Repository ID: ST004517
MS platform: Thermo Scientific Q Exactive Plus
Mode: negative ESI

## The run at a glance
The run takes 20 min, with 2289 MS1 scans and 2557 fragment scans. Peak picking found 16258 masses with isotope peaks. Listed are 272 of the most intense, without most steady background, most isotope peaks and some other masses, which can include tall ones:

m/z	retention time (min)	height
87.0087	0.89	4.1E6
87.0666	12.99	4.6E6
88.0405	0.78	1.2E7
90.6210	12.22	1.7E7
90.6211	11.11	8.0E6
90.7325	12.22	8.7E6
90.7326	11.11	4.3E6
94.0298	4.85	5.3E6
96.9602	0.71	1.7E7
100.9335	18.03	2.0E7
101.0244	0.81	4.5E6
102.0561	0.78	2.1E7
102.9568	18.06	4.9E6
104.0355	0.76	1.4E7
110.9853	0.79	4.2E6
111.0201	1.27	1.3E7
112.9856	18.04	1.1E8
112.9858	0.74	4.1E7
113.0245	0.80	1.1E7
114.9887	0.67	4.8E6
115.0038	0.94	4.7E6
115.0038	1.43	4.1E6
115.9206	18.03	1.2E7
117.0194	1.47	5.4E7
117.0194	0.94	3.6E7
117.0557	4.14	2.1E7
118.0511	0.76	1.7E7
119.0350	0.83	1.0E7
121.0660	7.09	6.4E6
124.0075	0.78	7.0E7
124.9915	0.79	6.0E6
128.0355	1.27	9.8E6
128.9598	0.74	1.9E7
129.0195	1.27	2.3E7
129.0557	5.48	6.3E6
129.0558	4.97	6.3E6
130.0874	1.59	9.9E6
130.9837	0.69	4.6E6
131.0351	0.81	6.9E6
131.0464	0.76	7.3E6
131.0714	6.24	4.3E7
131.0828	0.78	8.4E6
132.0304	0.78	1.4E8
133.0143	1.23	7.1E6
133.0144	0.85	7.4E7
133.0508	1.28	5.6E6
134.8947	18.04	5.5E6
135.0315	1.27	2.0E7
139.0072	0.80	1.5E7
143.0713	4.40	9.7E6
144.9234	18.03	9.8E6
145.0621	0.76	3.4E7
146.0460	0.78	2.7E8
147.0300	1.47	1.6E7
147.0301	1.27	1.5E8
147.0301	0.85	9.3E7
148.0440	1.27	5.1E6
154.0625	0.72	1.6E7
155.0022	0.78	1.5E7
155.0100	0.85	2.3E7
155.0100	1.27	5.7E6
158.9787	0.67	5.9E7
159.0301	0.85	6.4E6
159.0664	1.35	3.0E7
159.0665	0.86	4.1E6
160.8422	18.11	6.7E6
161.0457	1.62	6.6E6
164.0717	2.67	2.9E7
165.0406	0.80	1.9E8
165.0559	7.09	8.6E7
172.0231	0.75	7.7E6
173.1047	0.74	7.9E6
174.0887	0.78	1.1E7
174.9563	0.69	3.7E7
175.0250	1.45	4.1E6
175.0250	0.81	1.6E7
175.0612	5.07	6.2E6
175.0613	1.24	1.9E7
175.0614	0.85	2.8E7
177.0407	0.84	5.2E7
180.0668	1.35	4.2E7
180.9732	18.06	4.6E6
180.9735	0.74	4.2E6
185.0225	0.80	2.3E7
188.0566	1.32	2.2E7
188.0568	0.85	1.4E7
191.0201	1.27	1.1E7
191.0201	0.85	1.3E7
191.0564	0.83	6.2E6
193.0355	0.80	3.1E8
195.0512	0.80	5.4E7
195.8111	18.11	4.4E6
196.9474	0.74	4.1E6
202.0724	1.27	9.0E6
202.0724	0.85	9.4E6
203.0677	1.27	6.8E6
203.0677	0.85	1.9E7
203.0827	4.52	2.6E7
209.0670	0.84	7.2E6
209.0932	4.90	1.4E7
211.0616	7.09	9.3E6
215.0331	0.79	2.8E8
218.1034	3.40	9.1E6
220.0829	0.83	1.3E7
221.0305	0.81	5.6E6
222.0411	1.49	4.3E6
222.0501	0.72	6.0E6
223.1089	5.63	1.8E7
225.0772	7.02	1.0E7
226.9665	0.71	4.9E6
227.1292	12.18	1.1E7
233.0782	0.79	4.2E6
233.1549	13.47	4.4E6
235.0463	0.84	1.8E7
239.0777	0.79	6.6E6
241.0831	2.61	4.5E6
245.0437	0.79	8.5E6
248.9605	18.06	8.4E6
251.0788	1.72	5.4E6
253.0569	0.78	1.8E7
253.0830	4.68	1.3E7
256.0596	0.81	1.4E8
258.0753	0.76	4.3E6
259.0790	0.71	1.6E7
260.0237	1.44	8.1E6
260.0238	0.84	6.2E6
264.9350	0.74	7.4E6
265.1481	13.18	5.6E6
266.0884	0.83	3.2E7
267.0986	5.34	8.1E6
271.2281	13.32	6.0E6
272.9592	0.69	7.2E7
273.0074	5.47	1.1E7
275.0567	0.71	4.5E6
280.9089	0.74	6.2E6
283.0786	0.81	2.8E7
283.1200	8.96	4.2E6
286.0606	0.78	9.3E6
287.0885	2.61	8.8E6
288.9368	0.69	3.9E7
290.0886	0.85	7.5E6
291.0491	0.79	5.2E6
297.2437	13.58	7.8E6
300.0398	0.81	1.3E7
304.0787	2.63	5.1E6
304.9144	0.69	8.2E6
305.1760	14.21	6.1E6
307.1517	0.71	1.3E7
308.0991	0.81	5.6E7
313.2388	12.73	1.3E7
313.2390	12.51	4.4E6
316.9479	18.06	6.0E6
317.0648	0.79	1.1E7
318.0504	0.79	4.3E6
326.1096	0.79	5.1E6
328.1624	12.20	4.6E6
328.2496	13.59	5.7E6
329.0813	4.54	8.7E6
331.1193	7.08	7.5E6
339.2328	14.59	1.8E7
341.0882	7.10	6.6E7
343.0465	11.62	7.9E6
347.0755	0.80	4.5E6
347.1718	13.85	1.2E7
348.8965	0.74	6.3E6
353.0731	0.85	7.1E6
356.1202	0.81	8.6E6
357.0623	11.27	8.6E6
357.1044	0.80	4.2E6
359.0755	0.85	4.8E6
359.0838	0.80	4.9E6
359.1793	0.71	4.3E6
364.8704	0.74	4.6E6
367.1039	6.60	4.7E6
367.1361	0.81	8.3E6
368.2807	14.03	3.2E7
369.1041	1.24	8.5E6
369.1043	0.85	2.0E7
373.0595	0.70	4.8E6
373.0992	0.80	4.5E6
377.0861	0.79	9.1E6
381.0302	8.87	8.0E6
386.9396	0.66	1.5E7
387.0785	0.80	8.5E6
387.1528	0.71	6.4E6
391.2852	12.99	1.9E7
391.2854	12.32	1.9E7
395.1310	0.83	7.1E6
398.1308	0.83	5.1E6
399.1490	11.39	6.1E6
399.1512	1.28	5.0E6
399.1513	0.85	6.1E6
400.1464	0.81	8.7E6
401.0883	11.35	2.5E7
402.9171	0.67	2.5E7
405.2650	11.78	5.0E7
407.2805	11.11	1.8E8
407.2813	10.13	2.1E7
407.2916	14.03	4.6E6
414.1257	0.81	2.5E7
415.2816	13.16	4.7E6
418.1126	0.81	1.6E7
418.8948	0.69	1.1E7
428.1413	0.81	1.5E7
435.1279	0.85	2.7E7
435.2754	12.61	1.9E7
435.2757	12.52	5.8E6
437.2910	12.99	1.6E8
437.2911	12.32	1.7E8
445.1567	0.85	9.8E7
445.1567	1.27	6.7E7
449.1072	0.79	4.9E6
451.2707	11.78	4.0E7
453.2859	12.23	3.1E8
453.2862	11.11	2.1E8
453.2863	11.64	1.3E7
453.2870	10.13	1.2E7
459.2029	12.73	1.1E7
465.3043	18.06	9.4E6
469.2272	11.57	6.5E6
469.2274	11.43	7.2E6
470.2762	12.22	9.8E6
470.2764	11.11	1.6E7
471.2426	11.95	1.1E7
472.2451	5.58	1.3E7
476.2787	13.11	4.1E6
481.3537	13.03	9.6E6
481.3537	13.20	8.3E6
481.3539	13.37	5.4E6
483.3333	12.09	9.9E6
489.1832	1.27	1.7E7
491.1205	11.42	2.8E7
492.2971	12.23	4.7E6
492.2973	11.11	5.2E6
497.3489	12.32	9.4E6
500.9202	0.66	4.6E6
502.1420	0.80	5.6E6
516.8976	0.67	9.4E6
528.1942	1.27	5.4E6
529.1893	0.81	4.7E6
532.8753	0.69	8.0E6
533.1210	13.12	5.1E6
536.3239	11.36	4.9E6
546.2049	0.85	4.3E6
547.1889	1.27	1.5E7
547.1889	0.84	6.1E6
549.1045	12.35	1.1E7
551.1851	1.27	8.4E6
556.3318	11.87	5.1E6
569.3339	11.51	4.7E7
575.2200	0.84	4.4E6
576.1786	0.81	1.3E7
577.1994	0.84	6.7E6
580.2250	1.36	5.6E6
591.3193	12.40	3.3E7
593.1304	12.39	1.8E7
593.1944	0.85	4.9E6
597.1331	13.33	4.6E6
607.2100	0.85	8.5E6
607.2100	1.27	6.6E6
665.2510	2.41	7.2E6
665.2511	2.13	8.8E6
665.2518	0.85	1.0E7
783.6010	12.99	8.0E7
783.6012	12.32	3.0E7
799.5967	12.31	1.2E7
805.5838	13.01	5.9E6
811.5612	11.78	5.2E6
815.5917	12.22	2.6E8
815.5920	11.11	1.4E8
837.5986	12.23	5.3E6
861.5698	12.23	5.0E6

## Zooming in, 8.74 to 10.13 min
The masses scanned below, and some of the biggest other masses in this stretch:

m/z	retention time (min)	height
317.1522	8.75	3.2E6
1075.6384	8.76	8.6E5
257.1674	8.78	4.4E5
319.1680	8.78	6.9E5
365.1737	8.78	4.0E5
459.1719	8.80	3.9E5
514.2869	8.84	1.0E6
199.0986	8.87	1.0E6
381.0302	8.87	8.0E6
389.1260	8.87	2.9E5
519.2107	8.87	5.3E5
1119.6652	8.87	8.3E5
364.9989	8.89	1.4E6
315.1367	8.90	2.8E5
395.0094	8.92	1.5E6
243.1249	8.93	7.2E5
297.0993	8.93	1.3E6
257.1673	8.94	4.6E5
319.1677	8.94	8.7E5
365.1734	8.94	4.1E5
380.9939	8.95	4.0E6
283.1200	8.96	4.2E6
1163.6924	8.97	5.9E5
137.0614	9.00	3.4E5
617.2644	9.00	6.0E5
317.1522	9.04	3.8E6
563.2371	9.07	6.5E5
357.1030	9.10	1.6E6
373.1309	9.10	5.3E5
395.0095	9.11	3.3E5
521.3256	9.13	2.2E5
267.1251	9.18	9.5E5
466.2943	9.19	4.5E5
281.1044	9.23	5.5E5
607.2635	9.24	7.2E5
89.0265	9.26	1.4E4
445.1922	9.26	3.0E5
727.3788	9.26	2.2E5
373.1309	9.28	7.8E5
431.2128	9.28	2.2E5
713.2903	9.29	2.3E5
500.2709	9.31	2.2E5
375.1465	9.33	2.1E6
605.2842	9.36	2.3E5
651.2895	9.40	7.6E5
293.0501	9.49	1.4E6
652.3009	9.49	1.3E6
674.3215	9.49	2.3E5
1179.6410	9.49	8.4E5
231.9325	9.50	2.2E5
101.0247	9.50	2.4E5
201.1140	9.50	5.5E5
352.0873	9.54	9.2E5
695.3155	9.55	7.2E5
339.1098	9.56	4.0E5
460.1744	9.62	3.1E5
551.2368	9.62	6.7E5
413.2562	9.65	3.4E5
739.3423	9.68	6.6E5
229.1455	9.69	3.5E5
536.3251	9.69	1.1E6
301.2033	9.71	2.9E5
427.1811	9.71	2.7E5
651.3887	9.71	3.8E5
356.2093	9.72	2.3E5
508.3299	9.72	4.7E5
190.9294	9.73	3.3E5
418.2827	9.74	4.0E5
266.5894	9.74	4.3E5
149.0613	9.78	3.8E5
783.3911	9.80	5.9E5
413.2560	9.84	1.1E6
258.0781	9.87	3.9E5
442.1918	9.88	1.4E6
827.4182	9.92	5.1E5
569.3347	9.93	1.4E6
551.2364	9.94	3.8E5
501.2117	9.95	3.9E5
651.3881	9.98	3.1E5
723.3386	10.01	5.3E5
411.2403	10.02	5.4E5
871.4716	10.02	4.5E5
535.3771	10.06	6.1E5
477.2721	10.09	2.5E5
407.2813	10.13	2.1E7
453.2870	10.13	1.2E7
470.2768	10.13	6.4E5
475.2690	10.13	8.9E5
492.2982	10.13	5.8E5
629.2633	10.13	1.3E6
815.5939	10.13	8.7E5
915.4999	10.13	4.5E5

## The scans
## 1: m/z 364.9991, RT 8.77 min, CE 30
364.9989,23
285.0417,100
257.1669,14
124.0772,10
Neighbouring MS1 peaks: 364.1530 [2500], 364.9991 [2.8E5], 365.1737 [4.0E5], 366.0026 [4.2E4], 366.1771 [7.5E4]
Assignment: Ion C15H9O9S-, likely [M-H]- of C15H10O9S; structure open. A better scan would help confirm this. Estimated probability 0.83. The spectrum may be mixed.
Assigned peaks: m/z 285.0417 C15H9O6- (loss of SO3); m/z 364.9989 precursor
Candidates for C15H10O9S [M-H]-, with the chance of each: 0.35 Luteolin 7-sulfate, O=c1cc(-c2ccc(O)c(O)c2)oc2cc(OS(=O)(=O)O)cc(O)c12; 0.06 Kaempferol 7-O-sulfate, O=c1c(O)c(-c2ccc(O)cc2)oc2cc(OS(=O)(=O)O)cc(O)c12; 0.06 Luteolin 4'-sulfate, O=c1cc(-c2ccc(OS(=O)(=O)O)c(O)c2)oc2cc(O)cc(O)c12; 0.05 Kaempferol 3-O-sulfate, O=c1c(OS(=O)(=O)O)c(-c2ccc(O)cc2)oc2cc(O)cc(O)c12; 0.05 Luteolin 3'-sulfate, O=c1cc(-c2ccc(O)c(OS(=O)(=O)O)c2)oc2cc(O)cc(O)c12; 0.43 other

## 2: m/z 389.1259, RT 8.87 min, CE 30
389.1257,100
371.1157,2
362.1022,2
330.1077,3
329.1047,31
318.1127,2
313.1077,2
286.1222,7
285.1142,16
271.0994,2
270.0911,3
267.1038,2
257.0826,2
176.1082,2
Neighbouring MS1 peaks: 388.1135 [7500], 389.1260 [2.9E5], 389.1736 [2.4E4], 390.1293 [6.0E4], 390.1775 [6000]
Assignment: The ion is C20H21O8-.

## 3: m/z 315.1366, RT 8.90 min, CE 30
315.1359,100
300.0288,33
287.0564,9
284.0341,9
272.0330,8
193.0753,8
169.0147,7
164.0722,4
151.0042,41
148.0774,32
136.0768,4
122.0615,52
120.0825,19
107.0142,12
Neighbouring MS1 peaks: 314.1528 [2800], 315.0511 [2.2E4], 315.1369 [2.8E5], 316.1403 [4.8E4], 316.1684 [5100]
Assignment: Ion C17H19N2O4-, likely [M-H]- of C17H20N2O4; structure open. A better scan would help confirm this. Estimated probability 0.76.
Assigned peaks: m/z 120.0825 C8H10N- (loss of C9H9NO4); m/z 122.0615 C7H8NO- (loss of C10H11NO3); m/z 136.0768 C8H10NO- (loss of C9H9NO3); m/z 148.0774 C9H10NO- (loss of C8H9NO3); m/z 164.0722 C9H10NO2- (loss of C8H9NO2); m/z 193.0753 C10H11NO3-•; m/z 315.1359 precursor

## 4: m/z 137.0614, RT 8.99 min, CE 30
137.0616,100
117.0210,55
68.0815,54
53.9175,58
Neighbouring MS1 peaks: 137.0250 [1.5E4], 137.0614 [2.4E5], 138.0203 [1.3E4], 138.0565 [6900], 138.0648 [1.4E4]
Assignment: Best ion formula, uncertain: C8H9O2-. Some main peaks are unassigned, so the spectrum may be mixed.

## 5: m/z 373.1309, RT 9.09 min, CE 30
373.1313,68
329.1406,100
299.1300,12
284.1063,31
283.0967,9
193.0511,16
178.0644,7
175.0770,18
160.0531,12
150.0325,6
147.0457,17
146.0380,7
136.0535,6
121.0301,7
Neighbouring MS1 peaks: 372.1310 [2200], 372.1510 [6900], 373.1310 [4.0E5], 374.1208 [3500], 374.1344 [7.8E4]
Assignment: Ion C20H21O7-, likely [M-H]- of C20H22O7; structure open. Estimated probability 0.99.
Assigned peaks: m/z 121.0301 C7H5O2-; m/z 147.0457 C9H7O2-; m/z 160.0531 C10H8O2-•; m/z 175.0770 C11H11O2- (loss of C9H10O5); m/z 193.0511 C10H9O4- (loss of C10H12O3); m/z 283.0967 C17H15O4- (loss of C3H6O3); m/z 284.1063 C17H16O4-•; m/z 299.1300 C18H19O4- (loss of C2H2O3); m/z 329.1406 C19H21O5- (loss of CO2); m/z 373.1313 precursor
Candidates for C20H22O7 [M-H]-, with the chance of each: 0.14 lariciresinoic acid, COc1cc(CC2COC(c3ccc(O)c(OC)c3)C2C(=O)O)ccc1O; 0.05 isohydroxymatairesinol, COc1cc(CC2C(=O)OC(c3ccc(O)c(OC)c3)C2CO)ccc1O; 0.81 other

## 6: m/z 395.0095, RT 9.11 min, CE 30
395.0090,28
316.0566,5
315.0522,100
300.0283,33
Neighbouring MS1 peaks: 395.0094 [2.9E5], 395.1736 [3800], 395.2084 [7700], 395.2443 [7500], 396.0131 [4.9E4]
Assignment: Ion C16H11O10S-, likely [M-H]- of C16H12O10S; structure open. Estimated probability 0.99. Class: Flavonoids.
Assigned peaks: m/z 300.0283 C15H8O7-•; m/z 315.0522 C16H11O7- (loss of SO3); m/z 395.0090 precursor
Candidates for C16H12O10S [M-H]-, with the chance of each: 0.18 Persicarin, COc1cc(-c2oc3cc(O)cc(O)c3c(=O)c2OS(=O)(=O)O)ccc1O; 0.07 COc1cc(-c2oc3cc(O)cc(OS(=O)(=O)O)c3c(=O)c2O)ccc1O; 0.03 Tamarixetin 3-O-sulfate, COc1ccc(-c2oc3cc(O)cc(O)c3c(=O)c2OS(=O)(=O)O)cc1O; 0.72 other

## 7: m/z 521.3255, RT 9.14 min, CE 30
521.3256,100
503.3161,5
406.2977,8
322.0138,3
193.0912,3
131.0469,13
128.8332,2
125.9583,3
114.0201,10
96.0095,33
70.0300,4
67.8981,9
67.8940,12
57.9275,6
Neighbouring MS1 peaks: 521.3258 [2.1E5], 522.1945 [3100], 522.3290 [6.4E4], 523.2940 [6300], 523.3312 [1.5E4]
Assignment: Not annotated.

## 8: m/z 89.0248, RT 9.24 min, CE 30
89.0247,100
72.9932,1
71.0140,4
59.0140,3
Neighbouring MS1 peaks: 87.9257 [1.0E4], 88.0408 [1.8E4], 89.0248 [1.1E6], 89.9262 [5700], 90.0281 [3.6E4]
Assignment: Tentatively Glyceraldehyde, O=CC(O)CO (C3H6O3, [M-H]-). Estimated probability 0.60. Class: Organooxygen compounds.
Assigned peaks: m/z 59.0140 C2H3O2- (loss of CH2O); m/z 71.0140 C3H3O2- (loss of H2O); m/z 72.9932 C2HO3- (loss of CH4); m/z 89.0247 precursor
Candidates for C3H6O3 [M-H]-, with the chance of each: 0.60 Glyceraldehyde, O=CC(O)CO; 0.04 1,1-dihydroxypropan-2-one, CC(=O)C(O)O; 0.36 other

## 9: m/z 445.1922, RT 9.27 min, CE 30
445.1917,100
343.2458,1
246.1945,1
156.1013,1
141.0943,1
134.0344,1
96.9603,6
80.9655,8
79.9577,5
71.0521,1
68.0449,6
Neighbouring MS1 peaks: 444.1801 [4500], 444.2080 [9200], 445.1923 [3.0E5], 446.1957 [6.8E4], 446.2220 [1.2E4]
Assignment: Ion C21H33O8S-, likely [M-H]- of C21H34O8S; structure open. A better scan would help confirm this. Estimated probability 0.75.
Assigned peaks: m/z 80.9655 HO3S-; m/z 96.9603 HO4S-; m/z 445.1917 precursor

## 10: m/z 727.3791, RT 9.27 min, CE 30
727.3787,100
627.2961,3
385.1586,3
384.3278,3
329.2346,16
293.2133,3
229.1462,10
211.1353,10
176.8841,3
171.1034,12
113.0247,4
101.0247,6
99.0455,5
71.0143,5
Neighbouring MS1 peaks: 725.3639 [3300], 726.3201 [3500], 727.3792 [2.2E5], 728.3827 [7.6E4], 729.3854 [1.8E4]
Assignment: No confident match or formula.

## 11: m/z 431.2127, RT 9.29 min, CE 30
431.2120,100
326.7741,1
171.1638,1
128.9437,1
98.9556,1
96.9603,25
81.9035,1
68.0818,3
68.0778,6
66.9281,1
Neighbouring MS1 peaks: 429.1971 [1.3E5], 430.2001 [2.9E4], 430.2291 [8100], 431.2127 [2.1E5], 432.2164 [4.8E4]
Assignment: Best ion formula, uncertain: C21H35O7S-. A better scan would help confirm this. Estimated probability 0.78.
Assigned peaks: m/z 96.9603 HO4S-; m/z 431.2120 precursor

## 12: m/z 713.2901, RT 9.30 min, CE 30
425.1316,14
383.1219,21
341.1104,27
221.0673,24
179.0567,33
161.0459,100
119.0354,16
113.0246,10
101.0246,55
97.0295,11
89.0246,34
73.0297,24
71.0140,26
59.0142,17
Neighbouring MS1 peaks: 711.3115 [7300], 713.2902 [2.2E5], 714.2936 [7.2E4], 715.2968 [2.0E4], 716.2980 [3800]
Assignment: Formula candidates: C41H46O9P-, score 0.25; C31H45N4O15-, score 0.08.

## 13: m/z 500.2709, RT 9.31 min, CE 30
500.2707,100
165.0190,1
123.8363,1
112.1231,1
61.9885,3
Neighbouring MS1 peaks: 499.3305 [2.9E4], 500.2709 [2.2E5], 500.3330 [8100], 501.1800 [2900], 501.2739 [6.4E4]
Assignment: Best ion formula, uncertain: C25H42NO7S-. A better scan would help confirm this. Estimated probability 0.72.
Assigned peaks: m/z 165.0190 C8H5O4-; m/z 500.2707 precursor

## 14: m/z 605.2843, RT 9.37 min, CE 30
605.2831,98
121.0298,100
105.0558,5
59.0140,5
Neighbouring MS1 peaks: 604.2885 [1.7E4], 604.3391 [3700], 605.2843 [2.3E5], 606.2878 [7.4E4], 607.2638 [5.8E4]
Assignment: Formula candidates: C29H41N4O10-, score 0.15.

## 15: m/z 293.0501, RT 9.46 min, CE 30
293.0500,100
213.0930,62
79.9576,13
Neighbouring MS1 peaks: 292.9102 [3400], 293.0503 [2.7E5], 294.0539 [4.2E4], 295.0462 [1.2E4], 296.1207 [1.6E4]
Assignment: Best ion formula, uncertain: C14H13O5S-. Estimated probability 0.81.
Assigned peaks: m/z 213.0930 C14H13O2- (loss of SO3); m/z 293.0500 precursor

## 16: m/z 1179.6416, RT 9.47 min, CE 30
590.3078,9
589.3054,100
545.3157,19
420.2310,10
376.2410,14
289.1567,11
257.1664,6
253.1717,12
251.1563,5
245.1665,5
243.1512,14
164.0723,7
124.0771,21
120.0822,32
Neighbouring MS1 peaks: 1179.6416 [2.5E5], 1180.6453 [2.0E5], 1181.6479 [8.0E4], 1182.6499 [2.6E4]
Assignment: Not annotated.

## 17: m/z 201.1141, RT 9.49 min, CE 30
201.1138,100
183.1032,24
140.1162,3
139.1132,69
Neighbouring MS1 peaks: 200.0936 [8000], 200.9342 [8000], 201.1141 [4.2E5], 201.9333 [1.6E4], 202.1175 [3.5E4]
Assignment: Likely Sebacic acid, O=C(O)CCCCCCCCC(=O)O (C10H18O4, [M-H]-). Estimated probability 0.81. Class: Fatty Acyls.
Assigned peaks: m/z 139.1132 C9H15O- (loss of CH2O3); m/z 183.1032 C10H15O3- (loss of H2O); m/z 201.1138 precursor
Candidates for C10H18O4 [M-H]-, with the chance of each: 0.81 Sebacic acid, O=C(O)CCCCCCCCC(=O)O; 0.19 other

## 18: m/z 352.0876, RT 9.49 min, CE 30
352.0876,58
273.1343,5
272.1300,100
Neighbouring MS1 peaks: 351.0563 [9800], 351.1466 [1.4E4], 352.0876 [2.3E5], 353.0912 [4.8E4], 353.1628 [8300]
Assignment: Ion C16H18NO6S-, likely [M-H]- of C16H19NO6S; structure open. Estimated probability 0.79.
Assigned peaks: m/z 272.1300 C16H18NO3- (loss of SO3); m/z 352.0876 precursor

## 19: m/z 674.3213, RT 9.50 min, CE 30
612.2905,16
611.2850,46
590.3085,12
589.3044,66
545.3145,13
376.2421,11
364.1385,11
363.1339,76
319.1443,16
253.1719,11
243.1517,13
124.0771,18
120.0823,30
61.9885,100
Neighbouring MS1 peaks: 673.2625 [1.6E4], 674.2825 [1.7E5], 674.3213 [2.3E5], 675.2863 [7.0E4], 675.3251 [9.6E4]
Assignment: No confident match or formula.

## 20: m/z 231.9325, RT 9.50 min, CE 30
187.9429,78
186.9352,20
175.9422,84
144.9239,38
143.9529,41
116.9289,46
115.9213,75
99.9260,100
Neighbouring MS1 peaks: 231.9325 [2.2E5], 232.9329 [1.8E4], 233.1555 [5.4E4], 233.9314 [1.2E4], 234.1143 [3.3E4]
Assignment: Reads as inorganic or metal-containing ion. Estimated probability 0.80.

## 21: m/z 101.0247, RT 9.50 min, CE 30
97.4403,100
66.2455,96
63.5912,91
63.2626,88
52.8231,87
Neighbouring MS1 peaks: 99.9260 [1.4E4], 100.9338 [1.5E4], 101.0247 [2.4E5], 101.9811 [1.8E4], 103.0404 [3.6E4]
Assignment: Best ion formula, uncertain: C4H5O3-. May be an in-source fragment. Some main peaks are unassigned, so the spectrum may be mixed.

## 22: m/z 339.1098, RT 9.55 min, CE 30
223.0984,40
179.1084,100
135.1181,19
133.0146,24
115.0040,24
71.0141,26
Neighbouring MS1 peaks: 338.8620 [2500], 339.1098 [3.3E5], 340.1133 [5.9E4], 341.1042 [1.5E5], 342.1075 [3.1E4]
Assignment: Best ion formula, uncertain: C16H19O8-. Estimated probability 0.89.
Assigned peaks: m/z 71.0141 C3H3O2-; m/z 115.0040 C4H3O4-; m/z 133.0146 C4H5O5-; m/z 135.1181 C10H15-; m/z 179.1084 C11H15O2- (loss of C5H4O6); m/z 223.0984 C12H15O4- (loss of C4H4O4)

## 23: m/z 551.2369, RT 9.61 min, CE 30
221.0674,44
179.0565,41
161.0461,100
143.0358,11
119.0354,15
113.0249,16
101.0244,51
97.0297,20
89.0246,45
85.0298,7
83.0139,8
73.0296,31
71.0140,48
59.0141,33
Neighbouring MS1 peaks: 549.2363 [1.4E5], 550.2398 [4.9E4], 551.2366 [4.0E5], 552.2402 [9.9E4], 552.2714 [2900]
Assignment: Ion C24H39O14-, likely [M+HCOO]- of C23H38O12; structure open. Estimated probability 0.86.
Assigned peaks: m/z 59.0141 C2H3O2-; m/z 71.0140 C3H3O2-; m/z 73.0296 C3H5O2-; m/z 83.0139 C4H3O2-; m/z 85.0298 C4H5O2-; m/z 89.0246 C3H5O3-; m/z 97.0297 C5H5O2-; m/z 101.0244 C4H5O3-; m/z 113.0249 C5H5O3-; m/z 119.0354 C4H7O4-; m/z 143.0358 C6H7O4-; m/z 161.0461 C6H9O5-; m/z 179.0565 C6H11O6-; m/z 221.0674 C8H13O7-

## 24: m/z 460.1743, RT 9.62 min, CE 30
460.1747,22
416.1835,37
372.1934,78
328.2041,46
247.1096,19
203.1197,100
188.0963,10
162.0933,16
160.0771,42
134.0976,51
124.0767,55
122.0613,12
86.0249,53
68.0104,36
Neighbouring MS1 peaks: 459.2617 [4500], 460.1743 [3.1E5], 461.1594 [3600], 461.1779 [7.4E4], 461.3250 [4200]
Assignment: Formula candidates: C22H26N3O8-, score 0.08. Mass differences fit CO2 to 416.1835.

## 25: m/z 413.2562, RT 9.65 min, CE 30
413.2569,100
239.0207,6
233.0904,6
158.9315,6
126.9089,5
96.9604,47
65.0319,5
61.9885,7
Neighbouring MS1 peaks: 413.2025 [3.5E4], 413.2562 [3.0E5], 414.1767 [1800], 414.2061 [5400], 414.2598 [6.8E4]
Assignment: Best ion formula, uncertain: C22H37O7-. A better scan would help confirm this.

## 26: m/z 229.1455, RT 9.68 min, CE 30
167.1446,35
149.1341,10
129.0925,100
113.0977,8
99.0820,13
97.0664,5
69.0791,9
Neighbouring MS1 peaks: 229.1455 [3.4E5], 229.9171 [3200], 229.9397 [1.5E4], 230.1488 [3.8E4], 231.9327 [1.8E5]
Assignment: Tentatively the lipid FA 12:1;O2 (C12H22O4, [M-H]-). Estimated probability 0.55.
Assigned peaks: m/z 97.0664 C6H9O- (loss of C6H12O3); m/z 99.0820 C6H11O- (loss of C6H10O3); m/z 113.0977 C7H13O- (loss of C5H8O3); m/z 129.0925 C7H13O2- (loss of C5H8O2); m/z 149.1341 C11H17- (loss of CH4O4); m/z 167.1446 C11H19O- (loss of CH2O3)

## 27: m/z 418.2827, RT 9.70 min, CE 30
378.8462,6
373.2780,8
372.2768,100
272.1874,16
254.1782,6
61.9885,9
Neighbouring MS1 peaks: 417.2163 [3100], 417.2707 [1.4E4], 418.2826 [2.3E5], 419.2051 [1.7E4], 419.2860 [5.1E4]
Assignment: Best ion formula, uncertain: C21H40NO7-. Estimated probability 0.53.
Assigned peaks: m/z 272.1874 C14H26NO4- (loss of C7H14O3); m/z 372.2768 C20H38NO5- (loss of CH2O2)

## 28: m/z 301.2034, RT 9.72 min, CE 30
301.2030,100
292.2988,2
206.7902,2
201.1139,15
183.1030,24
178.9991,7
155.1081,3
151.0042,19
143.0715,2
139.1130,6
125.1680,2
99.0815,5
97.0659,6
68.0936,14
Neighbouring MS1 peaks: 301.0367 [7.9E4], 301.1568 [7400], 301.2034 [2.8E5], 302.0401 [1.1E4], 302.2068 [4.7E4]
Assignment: Tentatively the lipid FA 16:1;O3 (C16H30O5, [M-H]-). Estimated probability 0.75.
Assigned peaks: m/z 97.0659 C6H9O-; m/z 99.0815 C6H11O-; m/z 139.1130 C9H15O- (loss of C7H14O4); m/z 143.0715 C7H11O3- (loss of C9H18O2); m/z 155.1081 C9H15O2- (loss of C7H14O3); m/z 183.1030 C10H15O3- (loss of C6H14O2); m/z 201.1139 C10H17O4- (loss of C6H12O); m/z 301.2030 precursor

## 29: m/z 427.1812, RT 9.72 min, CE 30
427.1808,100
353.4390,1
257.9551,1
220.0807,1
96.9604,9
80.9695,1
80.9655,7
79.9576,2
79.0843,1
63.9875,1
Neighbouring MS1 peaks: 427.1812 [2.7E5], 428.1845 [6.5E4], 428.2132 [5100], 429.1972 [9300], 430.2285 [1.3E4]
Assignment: Ion C21H31O7S-, likely [M-H]- of C21H32O7S; structure open. Estimated probability 0.87. Class: Steroids and steroid derivatives.
Assigned peaks: m/z 80.9655 HO3S-; m/z 96.9604 HO4S-; m/z 427.1808 precursor

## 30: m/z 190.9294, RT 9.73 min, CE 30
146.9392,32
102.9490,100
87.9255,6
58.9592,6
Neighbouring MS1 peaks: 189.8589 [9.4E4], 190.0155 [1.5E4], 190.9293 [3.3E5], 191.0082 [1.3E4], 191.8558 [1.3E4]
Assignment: Reads as inorganic or metal-containing ion. Estimated probability 0.80.

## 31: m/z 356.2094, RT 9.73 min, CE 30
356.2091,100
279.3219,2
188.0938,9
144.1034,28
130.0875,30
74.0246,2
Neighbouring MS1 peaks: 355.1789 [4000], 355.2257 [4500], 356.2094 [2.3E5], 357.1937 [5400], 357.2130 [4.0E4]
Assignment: Unknown.

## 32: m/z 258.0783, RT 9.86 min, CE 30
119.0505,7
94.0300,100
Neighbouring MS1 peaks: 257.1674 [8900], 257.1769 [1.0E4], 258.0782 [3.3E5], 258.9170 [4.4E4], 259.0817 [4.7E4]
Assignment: Formula candidates: C14H12NO4-, score 0.62. Top candidate: [M-H]- of C14H13NO4. Under C14H12NO4-: assigned product ions: 119.0505 C8H7O-, 94.0300 C5H4NO-.

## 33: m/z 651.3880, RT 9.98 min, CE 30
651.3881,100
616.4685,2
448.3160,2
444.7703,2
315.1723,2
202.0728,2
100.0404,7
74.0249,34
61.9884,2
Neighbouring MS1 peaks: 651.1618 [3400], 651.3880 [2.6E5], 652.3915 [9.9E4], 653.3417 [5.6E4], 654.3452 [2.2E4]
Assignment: Ion C34H55N2O10-, likely [M-H]- of C34H56N2O10; structure open. Estimated probability 0.96. Class: Steroids and steroid derivatives.
Assigned peaks: m/z 74.0249 C2H4NO2-; m/z 100.0404 C4H6NO2-; m/z 202.0728 C8H12NO5-; m/z 315.1723 C18H23N2O3-; m/z 651.3881 precursor
Candidates for C34H56N2O10 [M-H]-, with the chance of each: 0.22 CC(=O)NC1C(OC2CC3CC(O)CCC3(C)C3CCC4(C)C(C(C)CCC(=O)NCC(=O)O)CCC4C23)OC(CO)C(O)C1O; 0.19 CC(=O)NC1C(OC2CCC3(C)C(C2)CC(O)C2C3CCC3(C)C(C(C)CCC(=O)NCC(=O)O)CCC23)OC(CO)C(O)C1O; 0.10 CC(=O)NC1C(OC2CCC3(C)C(CCC4C3CC(O)C3(C)C(C(C)CCC(=O)NCC(=O)O)CCC43)C2)OC(CO)C(O)C1O; 0.49 other

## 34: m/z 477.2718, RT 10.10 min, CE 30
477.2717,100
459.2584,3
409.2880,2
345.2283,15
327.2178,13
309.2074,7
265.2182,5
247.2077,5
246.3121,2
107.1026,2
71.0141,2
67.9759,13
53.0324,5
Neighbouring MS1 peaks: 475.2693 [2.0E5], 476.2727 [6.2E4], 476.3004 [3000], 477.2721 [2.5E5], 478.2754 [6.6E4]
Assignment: Best ion formula, uncertain: C23H41O10-. Estimated probability 0.61.
Assigned peaks: m/z 71.0141 C3H3O2-; m/z 247.2077 C17H27O-; m/z 265.2182 C17H29O2-; m/z 309.2074 C18H29O4- (loss of C5H12O6); m/z 327.2178 C18H31O5- (loss of C5H10O5); m/z 345.2283 C18H33O6- (loss of C5H8O4); m/z 459.2584 C23H39O9- (loss of H2O); m/z 477.2717 precursor

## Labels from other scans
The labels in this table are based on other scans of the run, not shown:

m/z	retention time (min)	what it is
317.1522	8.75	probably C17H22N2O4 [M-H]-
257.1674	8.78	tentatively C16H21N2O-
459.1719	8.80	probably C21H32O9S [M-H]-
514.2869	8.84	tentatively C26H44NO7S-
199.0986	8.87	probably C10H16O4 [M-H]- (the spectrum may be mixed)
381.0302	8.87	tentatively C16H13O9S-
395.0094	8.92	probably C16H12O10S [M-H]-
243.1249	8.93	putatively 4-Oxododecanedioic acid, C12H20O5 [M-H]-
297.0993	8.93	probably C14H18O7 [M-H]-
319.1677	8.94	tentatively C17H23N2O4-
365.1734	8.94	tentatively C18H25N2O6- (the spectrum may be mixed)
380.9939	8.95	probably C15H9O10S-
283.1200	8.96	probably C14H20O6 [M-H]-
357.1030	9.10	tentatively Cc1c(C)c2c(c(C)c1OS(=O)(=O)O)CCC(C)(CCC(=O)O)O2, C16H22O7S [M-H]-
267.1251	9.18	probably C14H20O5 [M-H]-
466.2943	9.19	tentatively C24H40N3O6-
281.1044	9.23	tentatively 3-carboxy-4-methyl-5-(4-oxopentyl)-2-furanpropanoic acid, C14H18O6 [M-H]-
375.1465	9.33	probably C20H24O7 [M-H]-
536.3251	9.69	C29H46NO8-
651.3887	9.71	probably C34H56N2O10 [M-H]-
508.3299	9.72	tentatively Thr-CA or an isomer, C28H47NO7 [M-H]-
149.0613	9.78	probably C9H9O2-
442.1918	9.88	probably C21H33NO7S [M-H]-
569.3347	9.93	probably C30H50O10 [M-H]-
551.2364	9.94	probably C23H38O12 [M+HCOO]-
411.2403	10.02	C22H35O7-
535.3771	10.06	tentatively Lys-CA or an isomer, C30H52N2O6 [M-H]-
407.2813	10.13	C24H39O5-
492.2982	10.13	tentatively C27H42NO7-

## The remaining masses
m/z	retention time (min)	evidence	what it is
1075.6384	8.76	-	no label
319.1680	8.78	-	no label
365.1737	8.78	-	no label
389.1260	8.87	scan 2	probably C20H21O8-
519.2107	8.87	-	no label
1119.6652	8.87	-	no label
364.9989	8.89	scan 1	probably C15H10O9S [M-H]- (the spectrum may be mixed)
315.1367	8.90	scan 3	probably C17H20N2O4 [M-H]-
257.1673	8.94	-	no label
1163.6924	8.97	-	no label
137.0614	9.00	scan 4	tentatively C8H9O2- (the spectrum may be mixed)
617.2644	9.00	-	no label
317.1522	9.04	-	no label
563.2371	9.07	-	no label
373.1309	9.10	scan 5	probably C20H22O7 [M-H]-
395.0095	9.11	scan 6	probably C16H12O10S [M-H]-
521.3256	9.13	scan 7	no label
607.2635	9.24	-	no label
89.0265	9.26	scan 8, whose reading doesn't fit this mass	no label
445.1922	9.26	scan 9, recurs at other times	probably C21H34O8S [M-H]- (perhaps background, or a peak's tail)
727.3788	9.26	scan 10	no label
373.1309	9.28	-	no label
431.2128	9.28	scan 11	tentatively C21H35O7S-
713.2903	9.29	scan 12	no label
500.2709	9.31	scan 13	tentatively C25H42NO7S-
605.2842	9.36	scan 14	no label
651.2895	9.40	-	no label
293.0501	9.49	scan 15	tentatively C14H13O5S-
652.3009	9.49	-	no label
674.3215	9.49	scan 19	no label
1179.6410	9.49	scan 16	no label
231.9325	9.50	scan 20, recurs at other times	probably an inorganic or metal-containing ion (perhaps background, or a peak's tail)
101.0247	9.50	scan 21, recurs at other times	tentatively C4H5O3- (the spectrum may be mixed) (perhaps background, or a peak's tail)
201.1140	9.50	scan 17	likely Sebacic acid, C10H18O4 [M-H]-
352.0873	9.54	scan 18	probably C16H19NO6S [M-H]-
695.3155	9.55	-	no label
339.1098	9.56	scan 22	tentatively C16H19O8-
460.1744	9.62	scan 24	no label
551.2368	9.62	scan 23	probably C23H38O12 [M+HCOO]-
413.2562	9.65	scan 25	tentatively C22H37O7-
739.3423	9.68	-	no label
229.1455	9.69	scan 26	tentatively FA 12:1;O2, C12H22O4 [M-H]-
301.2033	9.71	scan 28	tentatively FA 16:1;O3, C16H30O5 [M-H]-
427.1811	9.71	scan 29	probably C21H32O7S [M-H]-
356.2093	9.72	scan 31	no label
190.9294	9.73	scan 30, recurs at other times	probably an inorganic or metal-containing ion (perhaps background, or a peak's tail)
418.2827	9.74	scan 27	tentatively C21H40NO7-
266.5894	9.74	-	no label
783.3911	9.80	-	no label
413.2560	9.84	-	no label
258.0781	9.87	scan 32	no label
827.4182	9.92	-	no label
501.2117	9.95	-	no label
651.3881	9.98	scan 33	probably C34H56N2O10 [M-H]-
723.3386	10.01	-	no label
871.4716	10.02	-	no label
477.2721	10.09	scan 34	tentatively C23H41O10-
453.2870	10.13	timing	probably [M+HCOO]- of the molecule that gives 407.2813 (C24H40O5)
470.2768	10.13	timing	probably [M+NO3]- of the molecule that gives 407.2813 (C24H40O5)
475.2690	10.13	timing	probably [M-H+HCOONa]- of the molecule that gives 407.2813 (C24H40O5)
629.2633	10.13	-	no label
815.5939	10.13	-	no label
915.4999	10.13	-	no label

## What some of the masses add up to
- At 10.13 min, 4 masses probably come from one molecule, C24H40O5: 407.2813 [M-H]-, 453.2870 [M+HCOO]-, 470.2768 [M+NO3]- and 475.2690 [M-H+HCOONa]-.